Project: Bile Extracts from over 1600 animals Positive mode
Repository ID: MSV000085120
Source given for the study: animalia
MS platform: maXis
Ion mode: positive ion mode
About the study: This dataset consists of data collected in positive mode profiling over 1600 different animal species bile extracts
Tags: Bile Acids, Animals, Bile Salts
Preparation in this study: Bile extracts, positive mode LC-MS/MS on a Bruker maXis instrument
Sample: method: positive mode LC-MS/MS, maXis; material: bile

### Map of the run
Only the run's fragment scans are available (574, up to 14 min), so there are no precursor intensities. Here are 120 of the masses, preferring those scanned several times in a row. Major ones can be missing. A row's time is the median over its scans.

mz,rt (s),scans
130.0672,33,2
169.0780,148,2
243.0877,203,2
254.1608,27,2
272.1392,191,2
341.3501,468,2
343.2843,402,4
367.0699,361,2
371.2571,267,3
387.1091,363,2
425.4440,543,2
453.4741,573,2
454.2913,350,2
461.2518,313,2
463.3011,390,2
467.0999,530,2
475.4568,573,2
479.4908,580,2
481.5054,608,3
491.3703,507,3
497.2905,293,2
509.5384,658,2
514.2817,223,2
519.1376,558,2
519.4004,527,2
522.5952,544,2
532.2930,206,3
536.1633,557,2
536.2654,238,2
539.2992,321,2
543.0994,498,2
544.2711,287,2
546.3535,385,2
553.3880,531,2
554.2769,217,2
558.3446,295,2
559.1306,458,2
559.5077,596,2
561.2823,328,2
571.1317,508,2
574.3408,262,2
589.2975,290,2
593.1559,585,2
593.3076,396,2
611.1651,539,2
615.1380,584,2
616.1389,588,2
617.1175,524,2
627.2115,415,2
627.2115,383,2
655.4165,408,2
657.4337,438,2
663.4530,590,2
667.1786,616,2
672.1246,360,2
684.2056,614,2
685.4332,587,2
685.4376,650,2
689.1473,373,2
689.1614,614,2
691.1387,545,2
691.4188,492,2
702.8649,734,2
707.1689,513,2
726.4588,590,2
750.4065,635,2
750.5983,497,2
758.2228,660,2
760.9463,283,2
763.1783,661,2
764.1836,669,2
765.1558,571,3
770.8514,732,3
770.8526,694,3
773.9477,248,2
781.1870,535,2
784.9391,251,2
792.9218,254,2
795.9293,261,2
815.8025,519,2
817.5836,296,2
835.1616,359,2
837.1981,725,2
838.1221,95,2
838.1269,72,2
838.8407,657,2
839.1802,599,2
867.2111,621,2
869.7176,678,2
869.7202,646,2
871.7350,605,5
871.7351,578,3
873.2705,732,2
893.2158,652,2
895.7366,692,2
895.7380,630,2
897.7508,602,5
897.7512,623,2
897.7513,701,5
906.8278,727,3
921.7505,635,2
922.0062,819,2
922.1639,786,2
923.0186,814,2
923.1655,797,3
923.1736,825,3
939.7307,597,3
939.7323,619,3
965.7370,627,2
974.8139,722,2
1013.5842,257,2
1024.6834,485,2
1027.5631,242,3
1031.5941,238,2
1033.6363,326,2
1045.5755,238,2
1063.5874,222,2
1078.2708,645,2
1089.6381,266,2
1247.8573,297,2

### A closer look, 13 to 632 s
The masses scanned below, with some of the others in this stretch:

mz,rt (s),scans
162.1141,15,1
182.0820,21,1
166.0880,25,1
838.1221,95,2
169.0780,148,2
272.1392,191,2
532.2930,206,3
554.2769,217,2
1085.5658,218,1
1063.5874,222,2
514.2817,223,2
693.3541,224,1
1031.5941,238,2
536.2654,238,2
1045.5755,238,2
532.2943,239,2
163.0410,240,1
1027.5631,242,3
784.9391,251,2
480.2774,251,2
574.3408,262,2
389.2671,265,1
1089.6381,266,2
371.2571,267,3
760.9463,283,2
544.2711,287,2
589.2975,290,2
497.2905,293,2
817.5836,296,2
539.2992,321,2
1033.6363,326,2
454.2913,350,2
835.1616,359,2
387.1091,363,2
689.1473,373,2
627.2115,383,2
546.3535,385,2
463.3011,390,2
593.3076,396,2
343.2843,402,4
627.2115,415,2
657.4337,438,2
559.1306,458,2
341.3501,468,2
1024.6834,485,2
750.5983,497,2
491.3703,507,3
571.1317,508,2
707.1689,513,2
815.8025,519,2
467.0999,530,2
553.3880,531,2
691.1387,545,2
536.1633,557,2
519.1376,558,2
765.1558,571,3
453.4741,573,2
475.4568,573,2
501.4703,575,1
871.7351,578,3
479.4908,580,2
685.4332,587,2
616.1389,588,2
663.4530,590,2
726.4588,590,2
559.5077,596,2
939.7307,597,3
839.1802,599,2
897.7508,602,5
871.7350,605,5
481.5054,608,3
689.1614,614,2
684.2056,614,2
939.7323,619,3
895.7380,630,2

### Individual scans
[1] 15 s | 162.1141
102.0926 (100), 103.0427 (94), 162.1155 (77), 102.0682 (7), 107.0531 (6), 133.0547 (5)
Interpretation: Neutral losses: C2H4O2 to 102.0926. By mass alone: 102.0926 C5H12NO+.

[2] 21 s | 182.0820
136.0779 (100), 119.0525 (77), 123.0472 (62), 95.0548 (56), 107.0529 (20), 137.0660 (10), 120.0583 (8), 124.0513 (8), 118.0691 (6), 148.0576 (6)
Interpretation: Tentative composition C9H12NO3+. A better scan would help confirm this. Much of the strong signal is not assigned to this ion.

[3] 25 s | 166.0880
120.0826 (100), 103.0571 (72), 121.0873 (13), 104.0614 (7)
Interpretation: Candidate ion formulas, none certain: C6H16NO2S+ 0.51. The first would be C6H15NO2S as [M+H]+. If C6H16NO2S+: peaks explained: 120.0826 C5H14NS+, 103.0571 C5H11S+. Neutral losses: CH2O2 to 120.0826.

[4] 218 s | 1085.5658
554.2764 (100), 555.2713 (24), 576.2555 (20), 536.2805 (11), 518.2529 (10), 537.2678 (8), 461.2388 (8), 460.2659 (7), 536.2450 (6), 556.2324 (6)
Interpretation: Tentative composition C52H90N2NaO16S2+. This ion alone may not settle the call. Much of the strong signal is not assigned to this ion.

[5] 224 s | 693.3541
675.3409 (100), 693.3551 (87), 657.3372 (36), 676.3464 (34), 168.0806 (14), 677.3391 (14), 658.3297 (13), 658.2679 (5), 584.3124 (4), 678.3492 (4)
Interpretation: Neutral losses: H2O to 675.3409, 2 H2O to 657.3372.

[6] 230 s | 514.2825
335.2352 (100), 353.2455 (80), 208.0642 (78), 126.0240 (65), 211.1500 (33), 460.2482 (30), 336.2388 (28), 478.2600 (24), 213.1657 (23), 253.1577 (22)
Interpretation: The ion is C26H44NO7S+. Estimated probability 1.00. Class: Steroids and steroid derivatives.
Annotated peaks:
  m/z 478.2600 C26H40NO5S+
  m/z 353.2455 C24H33O2+
  m/z 335.2352 C24H31O+
  m/z 253.1577 C18H21O+
  m/z 213.1657 C13H25S+
  m/z 211.1500 C13H23S+
  m/z 208.0642 C7H14NO4S+

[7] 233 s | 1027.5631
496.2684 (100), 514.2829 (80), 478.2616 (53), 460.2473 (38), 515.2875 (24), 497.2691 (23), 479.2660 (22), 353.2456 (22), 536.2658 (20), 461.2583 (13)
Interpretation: The ion is C52H87N2O14S2+. Estimated probability 0.99. Class: Steroids and steroid derivatives.

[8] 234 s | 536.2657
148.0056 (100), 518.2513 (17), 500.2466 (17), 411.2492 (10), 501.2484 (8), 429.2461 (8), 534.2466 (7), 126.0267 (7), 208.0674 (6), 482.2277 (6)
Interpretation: Likely formula C26H43NO7S ([M+Na]+, ion C26H43NNaO7S+). Estimated probability 0.90. Class: Steroids and steroid derivatives.
Annotated peaks:
  m/z 518.2513 C26H41NNaO6S+
  m/z 429.2461 C24H38NaO3S+
  m/z 411.2492 C24H36NaO4+
  m/z 148.0056 C4H6NO3S+

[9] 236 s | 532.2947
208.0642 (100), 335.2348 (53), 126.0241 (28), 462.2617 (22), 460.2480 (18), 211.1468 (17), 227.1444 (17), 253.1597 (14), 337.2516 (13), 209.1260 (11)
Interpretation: Likely formula C26H45NO8S ([M+H]+, ion C26H46NO8S+). Estimated probability 0.94.
Annotated peaks:
  m/z 337.2516 C24H33O+
  m/z 335.2348 C24H31O+
  m/z 211.1468 C16H19+
  m/z 208.0642 C7H14NO4S+

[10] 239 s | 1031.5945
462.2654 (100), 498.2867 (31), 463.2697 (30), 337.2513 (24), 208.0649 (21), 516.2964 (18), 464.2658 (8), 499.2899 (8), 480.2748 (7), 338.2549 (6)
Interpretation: The ion is C52H91N2O14S2+. Estimated probability 1.00. Class: Steroids and steroid derivatives.
Annotated peaks:
  m/z 208.0649 C7H14NO4S+

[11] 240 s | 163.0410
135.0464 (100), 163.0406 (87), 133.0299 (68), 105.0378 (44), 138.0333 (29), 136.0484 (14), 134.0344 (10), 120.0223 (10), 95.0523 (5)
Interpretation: Neutral losses: CO to 135.0464, CH2O to 133.0299.

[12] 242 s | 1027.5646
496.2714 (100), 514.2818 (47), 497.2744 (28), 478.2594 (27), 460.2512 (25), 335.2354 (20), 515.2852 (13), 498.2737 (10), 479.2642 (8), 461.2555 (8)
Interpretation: Appears at about the same time as scan 8, and together they fit one molecule, C26H43NO7S, as [M+Na]+ there and [2M+H]+ here. That would make the ion C52H87N2O14S2+.

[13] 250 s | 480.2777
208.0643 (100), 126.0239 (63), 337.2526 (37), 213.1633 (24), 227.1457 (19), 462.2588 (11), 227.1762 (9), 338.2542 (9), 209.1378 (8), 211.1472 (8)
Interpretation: Taurocholic acid, CC(CCC(=O)NCCS(=O)(=O)O)C1CCC2C3C(O)CC4CC(O)CCC4(C)C3CC(O)C12C or a close isomer (C26H45NO7S, [M+H-2H2O]+). Estimated probability 0.92. Class: Steroids and steroid derivatives.
Annotated peaks:
  m/z 227.1457 C13H23OS+
  m/z 213.1633 C16H21+
  m/z 211.1472 C16H19+
  m/z 209.1378 C9H21O5+
  m/z 208.0643 C7H14NO4S+

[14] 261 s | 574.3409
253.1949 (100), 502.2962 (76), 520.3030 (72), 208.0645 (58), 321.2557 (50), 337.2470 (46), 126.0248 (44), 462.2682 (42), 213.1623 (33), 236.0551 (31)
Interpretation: [M+H]+ of C29H51NO8S; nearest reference O=C(NCCS(=O)(=O)O)C(C)C(O)CCC(C)C1CCC2C3C(O)CC4CC(O)CCC4(C)C3CC(O)C12C, or a close isomer.
Annotated peaks:
  m/z 502.2962 C29H44NO4S+
  m/z 253.1949 C19H25+
  m/z 236.0551 C11H10NO5+
  m/z 213.1623 C16H21+

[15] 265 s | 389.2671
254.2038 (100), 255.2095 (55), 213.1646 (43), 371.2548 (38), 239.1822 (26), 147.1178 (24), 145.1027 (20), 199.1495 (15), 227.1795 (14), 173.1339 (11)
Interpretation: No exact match. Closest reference: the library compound, CC(CCC(=O)O)C1C(O)CC2C3C(O)CC4CC(O)CCC4(C)C3CCC21C ([M+H-2H2O]+ 373.2737), shifted by +15.9949 (+O). That gives C24H37O4+. Reads as an extra oxygen (hydroxylated or oxidized form). The scaffold is a hypothesis.
Annotated peaks:
  m/z 371.2548 C24H35O3+
  m/z 255.2095 C19H27+
  m/z 227.1795 C17H23+
  m/z 213.1646 C16H21+
  m/z 199.1495 C15H19+
  m/z 147.1178 C11H15+

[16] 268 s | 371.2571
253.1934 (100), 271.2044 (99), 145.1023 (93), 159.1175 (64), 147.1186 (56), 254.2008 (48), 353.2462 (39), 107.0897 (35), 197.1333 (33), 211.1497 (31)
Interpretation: The ion is C24H35O3+. Estimated probability 1.00.
Annotated peaks:
  m/z 353.2462 C24H33O2+
  m/z 271.2044 C19H27O+
  m/z 253.1934 C19H25+
  m/z 211.1497 C16H19+
  m/z 197.1333 C15H17+
  m/z 159.1175 C12H15+
  m/z 145.1023 C11H13+

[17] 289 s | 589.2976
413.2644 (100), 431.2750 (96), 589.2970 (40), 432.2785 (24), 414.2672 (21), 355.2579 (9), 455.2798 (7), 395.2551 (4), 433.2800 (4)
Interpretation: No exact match. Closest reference: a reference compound, CC(CCC(=O)O)C1CCC2C3CCC4CC(OC5OC(C(=O)O)C(O)C(O)C5O)CCC4(C)C3CC(O)C12C ([M+Na]+ 591.3140), shifted by -2.0157 (-H2). Likely C30H46O10, observed as [M+Na]+. The formula is firmer than the structure.
Annotated peaks:
  m/z 589.2970 C30H46NaO10+ precursor
  m/z 413.2644 C24H38NaO4+
  m/z 355.2579 C22H36NaO2+

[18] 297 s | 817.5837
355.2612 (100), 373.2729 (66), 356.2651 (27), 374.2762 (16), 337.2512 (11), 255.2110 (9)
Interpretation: The ion is C48H81O10+. Estimated probability 1.00.
Annotated peaks:
  m/z 373.2729 C24H37O3+
  m/z 355.2612 C24H35O2+
  m/z 337.2512 C24H33O+
  m/z 255.2110 C19H27+

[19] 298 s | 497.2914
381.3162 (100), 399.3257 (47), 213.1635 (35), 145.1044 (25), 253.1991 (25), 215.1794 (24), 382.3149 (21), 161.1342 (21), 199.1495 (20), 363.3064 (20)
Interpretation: The ion is C27H45O6S+. Estimated probability 1.00. Class: Steroids and steroid derivatives.
Annotated peaks:
  m/z 399.3257 C27H43O2+
  m/z 381.3162 C24H45OS+
  m/z 363.3064 C24H43S+
  m/z 253.1991 C16H29S+
  m/z 215.1794 C16H23+
  m/z 213.1635 C16H21+
  m/z 161.1342 C9H21S+
  m/z 145.1044 C8H17S+

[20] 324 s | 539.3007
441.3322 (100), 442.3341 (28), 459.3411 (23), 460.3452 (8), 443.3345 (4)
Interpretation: Likely formula C27H48O7S ([M+Na]+, ion C27H48NaO7S+). Estimated probability 0.99. Class: Steroids and steroid derivatives.
Annotated peaks:
  m/z 459.3411 C27H48NaO4+
  m/z 441.3322 C27H46NaO3+

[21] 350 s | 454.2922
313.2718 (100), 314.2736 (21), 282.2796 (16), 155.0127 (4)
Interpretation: Level 3: LPE 16:0 | C21H44NO7P | [M+H]+.
Annotated peaks:
  m/z 313.2718 C19H37O3+
  m/z 282.2796 C18H36NO+

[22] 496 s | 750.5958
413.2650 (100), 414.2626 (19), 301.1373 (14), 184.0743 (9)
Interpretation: Candidate ion formulas, none certain: C41H85NO8P+ 0.32.

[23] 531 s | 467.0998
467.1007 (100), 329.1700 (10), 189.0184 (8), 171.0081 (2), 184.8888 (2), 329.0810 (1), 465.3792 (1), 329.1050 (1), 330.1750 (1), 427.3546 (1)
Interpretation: Candidate ion formulas, none certain: C15H29KN2O8PS+ 0.12.

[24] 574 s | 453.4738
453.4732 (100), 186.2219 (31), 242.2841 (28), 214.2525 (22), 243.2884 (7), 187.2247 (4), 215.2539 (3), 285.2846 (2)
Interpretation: Likely 1-dodecyl-3-hexadecylurea, CCCCCCCCCCCCCCCCNC(=O)NCCCCCCCCCCCC or a close isomer (C29H60N2O, [M+H]+). Estimated probability 0.74. Class: Organic carbonic acids and derivatives.
Annotated peaks:
  m/z 453.4732 C29H61N2O+ precursor
  m/z 242.2841 C16H36N+
  m/z 214.2525 C14H32N+
  m/z 186.2219 C12H28N+

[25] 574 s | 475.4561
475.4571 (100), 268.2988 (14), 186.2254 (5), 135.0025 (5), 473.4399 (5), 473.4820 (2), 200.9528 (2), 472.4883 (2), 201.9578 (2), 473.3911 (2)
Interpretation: Elutes with scan 24, and together they fit one molecule, C29H60N2O, as [M+H]+ there and [M+Na]+ here. So this ion is probably C29H60N2NaO+.

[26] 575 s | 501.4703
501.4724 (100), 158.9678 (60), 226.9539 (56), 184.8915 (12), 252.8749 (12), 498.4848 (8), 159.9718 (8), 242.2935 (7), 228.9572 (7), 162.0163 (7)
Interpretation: Tentative composition C31H62N2NaO+. This ion alone may not settle the call.

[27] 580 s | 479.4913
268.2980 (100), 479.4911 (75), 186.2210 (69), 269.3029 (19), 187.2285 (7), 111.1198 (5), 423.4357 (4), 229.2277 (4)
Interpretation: Likely formula C31H62N2O ([M+H]+, ion C31H63N2O+). Estimated probability 0.93.
Annotated peaks:
  m/z 479.4911 C31H63N2O+ precursor
  m/z 268.2980 C18H38N+
  m/z 229.2277 C13H29N2O+
  m/z 186.2210 C12H28N+
Candidates for C31H62N2O [M+H]+, with the chance of each:
  CCCCCCCCC=CCCCCCCCCNC(=O)NCCCCCCCCCCCC (in silico), p=0.18
  something else, p=0.82

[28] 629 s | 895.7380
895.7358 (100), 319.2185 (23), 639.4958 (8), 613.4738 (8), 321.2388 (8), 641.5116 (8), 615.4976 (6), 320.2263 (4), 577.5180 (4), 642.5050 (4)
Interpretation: Tentative composition C55H100NaO7+. Estimated probability 0.54.
Annotated peaks:
  m/z 895.7358 C55H100NaO7+ precursor
  m/z 639.4958 C39H68NaO5+
  m/z 613.4738 C37H66NaO5+

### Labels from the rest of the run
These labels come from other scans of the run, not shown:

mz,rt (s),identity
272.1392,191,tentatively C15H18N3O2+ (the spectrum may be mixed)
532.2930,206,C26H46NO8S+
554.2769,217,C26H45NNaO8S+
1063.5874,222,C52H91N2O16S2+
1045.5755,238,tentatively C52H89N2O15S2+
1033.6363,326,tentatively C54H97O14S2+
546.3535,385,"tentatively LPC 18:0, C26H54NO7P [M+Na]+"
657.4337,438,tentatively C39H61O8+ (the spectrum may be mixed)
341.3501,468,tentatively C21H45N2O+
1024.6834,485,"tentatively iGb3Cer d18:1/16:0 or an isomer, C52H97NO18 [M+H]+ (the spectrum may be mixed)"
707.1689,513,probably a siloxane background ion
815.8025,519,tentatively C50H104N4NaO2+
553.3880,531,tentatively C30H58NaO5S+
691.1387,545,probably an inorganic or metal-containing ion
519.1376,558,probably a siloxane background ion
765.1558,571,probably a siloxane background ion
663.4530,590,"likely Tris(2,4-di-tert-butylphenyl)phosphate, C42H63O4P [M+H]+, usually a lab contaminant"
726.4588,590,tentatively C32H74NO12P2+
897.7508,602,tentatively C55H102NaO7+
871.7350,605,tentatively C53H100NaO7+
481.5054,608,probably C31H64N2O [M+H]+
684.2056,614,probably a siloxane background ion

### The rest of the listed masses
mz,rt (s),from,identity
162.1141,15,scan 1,unassigned
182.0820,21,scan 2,tentatively C9H12NO3+ (the spectrum may be mixed)
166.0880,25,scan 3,unassigned
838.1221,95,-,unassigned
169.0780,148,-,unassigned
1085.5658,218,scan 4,tentatively C52H90N2NaO16S2+ (the spectrum may be mixed)
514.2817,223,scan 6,C26H44NO7S+
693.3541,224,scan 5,unassigned
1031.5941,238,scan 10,C52H91N2O14S2+
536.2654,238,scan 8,probably C26H43NO7S [M+Na]+
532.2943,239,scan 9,probably C26H45NO8S [M+H]+
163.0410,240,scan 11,unassigned
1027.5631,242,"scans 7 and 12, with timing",probably [2M+H]+ of the molecule that gives 536.2654 (C26H43NO7S)
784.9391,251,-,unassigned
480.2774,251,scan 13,"Taurocholic acid or an isomer, C26H45NO7S [M+H-2H2O]+"
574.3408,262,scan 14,"tentatively CC(CCC(O)C(C)C(=O)NCCS(=O)(=O)O)C1CCC2C3C(O)CC4CC(O)CCC4(C)C3CC(O)C12C or an isomer, C29H51NO8S [M+H]+"
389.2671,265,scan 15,C24H37O4+
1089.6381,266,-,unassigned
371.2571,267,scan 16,C24H35O3+
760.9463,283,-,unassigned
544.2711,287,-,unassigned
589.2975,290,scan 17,probably C30H46O10 [M+Na]+
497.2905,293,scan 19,C27H45O6S+
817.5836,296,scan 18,C48H81O10+
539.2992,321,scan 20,probably C27H48O7S [M+Na]+
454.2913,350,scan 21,"LPE 16:0, C21H44NO7P [M+H]+"
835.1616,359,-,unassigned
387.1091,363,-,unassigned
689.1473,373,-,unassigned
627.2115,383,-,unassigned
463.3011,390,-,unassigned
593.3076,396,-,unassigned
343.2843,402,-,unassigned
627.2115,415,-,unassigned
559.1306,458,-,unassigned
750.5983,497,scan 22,unassigned
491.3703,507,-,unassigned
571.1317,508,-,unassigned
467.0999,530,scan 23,unassigned
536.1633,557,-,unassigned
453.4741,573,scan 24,"likely 1-dodecyl-3-hexadecylurea or an isomer, C29H60N2O [M+H]+, usually a lab contaminant"
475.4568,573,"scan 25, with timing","probably [M+Na]+ of the molecule that gives 453.4741 (likely 1-dodecyl-3-hexadecylurea or an isomer), usually a lab contaminant"
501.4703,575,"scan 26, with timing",probably [M+Na]+ of the molecule that gives 479.4908 (C31H62N2O)
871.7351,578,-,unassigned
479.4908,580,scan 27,probably C31H62N2O [M+H]+
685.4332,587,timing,"probably [M+Na]+ of the molecule that gives 663.4530 (likely Tris(2,4-di-tert-butylphenyl)phosphate), usually a lab contaminant"
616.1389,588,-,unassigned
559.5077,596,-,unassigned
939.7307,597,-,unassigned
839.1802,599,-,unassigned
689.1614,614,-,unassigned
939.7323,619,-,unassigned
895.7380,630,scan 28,tentatively C55H100NaO7+

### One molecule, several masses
- At 238 s, 2 masses probably come from one molecule, C26H43NO7S: 536.2654 [M+Na]+ and 1027.5631 [2M+H]+.
- At 573 s, 2 masses probably come from one molecule, likely 1-dodecyl-3-hexadecylurea or an isomer (C29H60N2O), usually a lab contaminant: 453.4741 [M+H]+ and 475.4568 [M+Na]+.
- At 580 s, 2 masses probably come from one molecule, C31H62N2O: 479.4908 [M+H]+ and 501.4703 [M+Na]+.
- At 590 s, 2 masses probably come from one molecule, likely Tris(2,4-di-tert-butylphenyl)phosphate (C42H63O4P), usually a lab contaminant: 663.4530 [M+H]+ and 685.4332 [M+Na]+.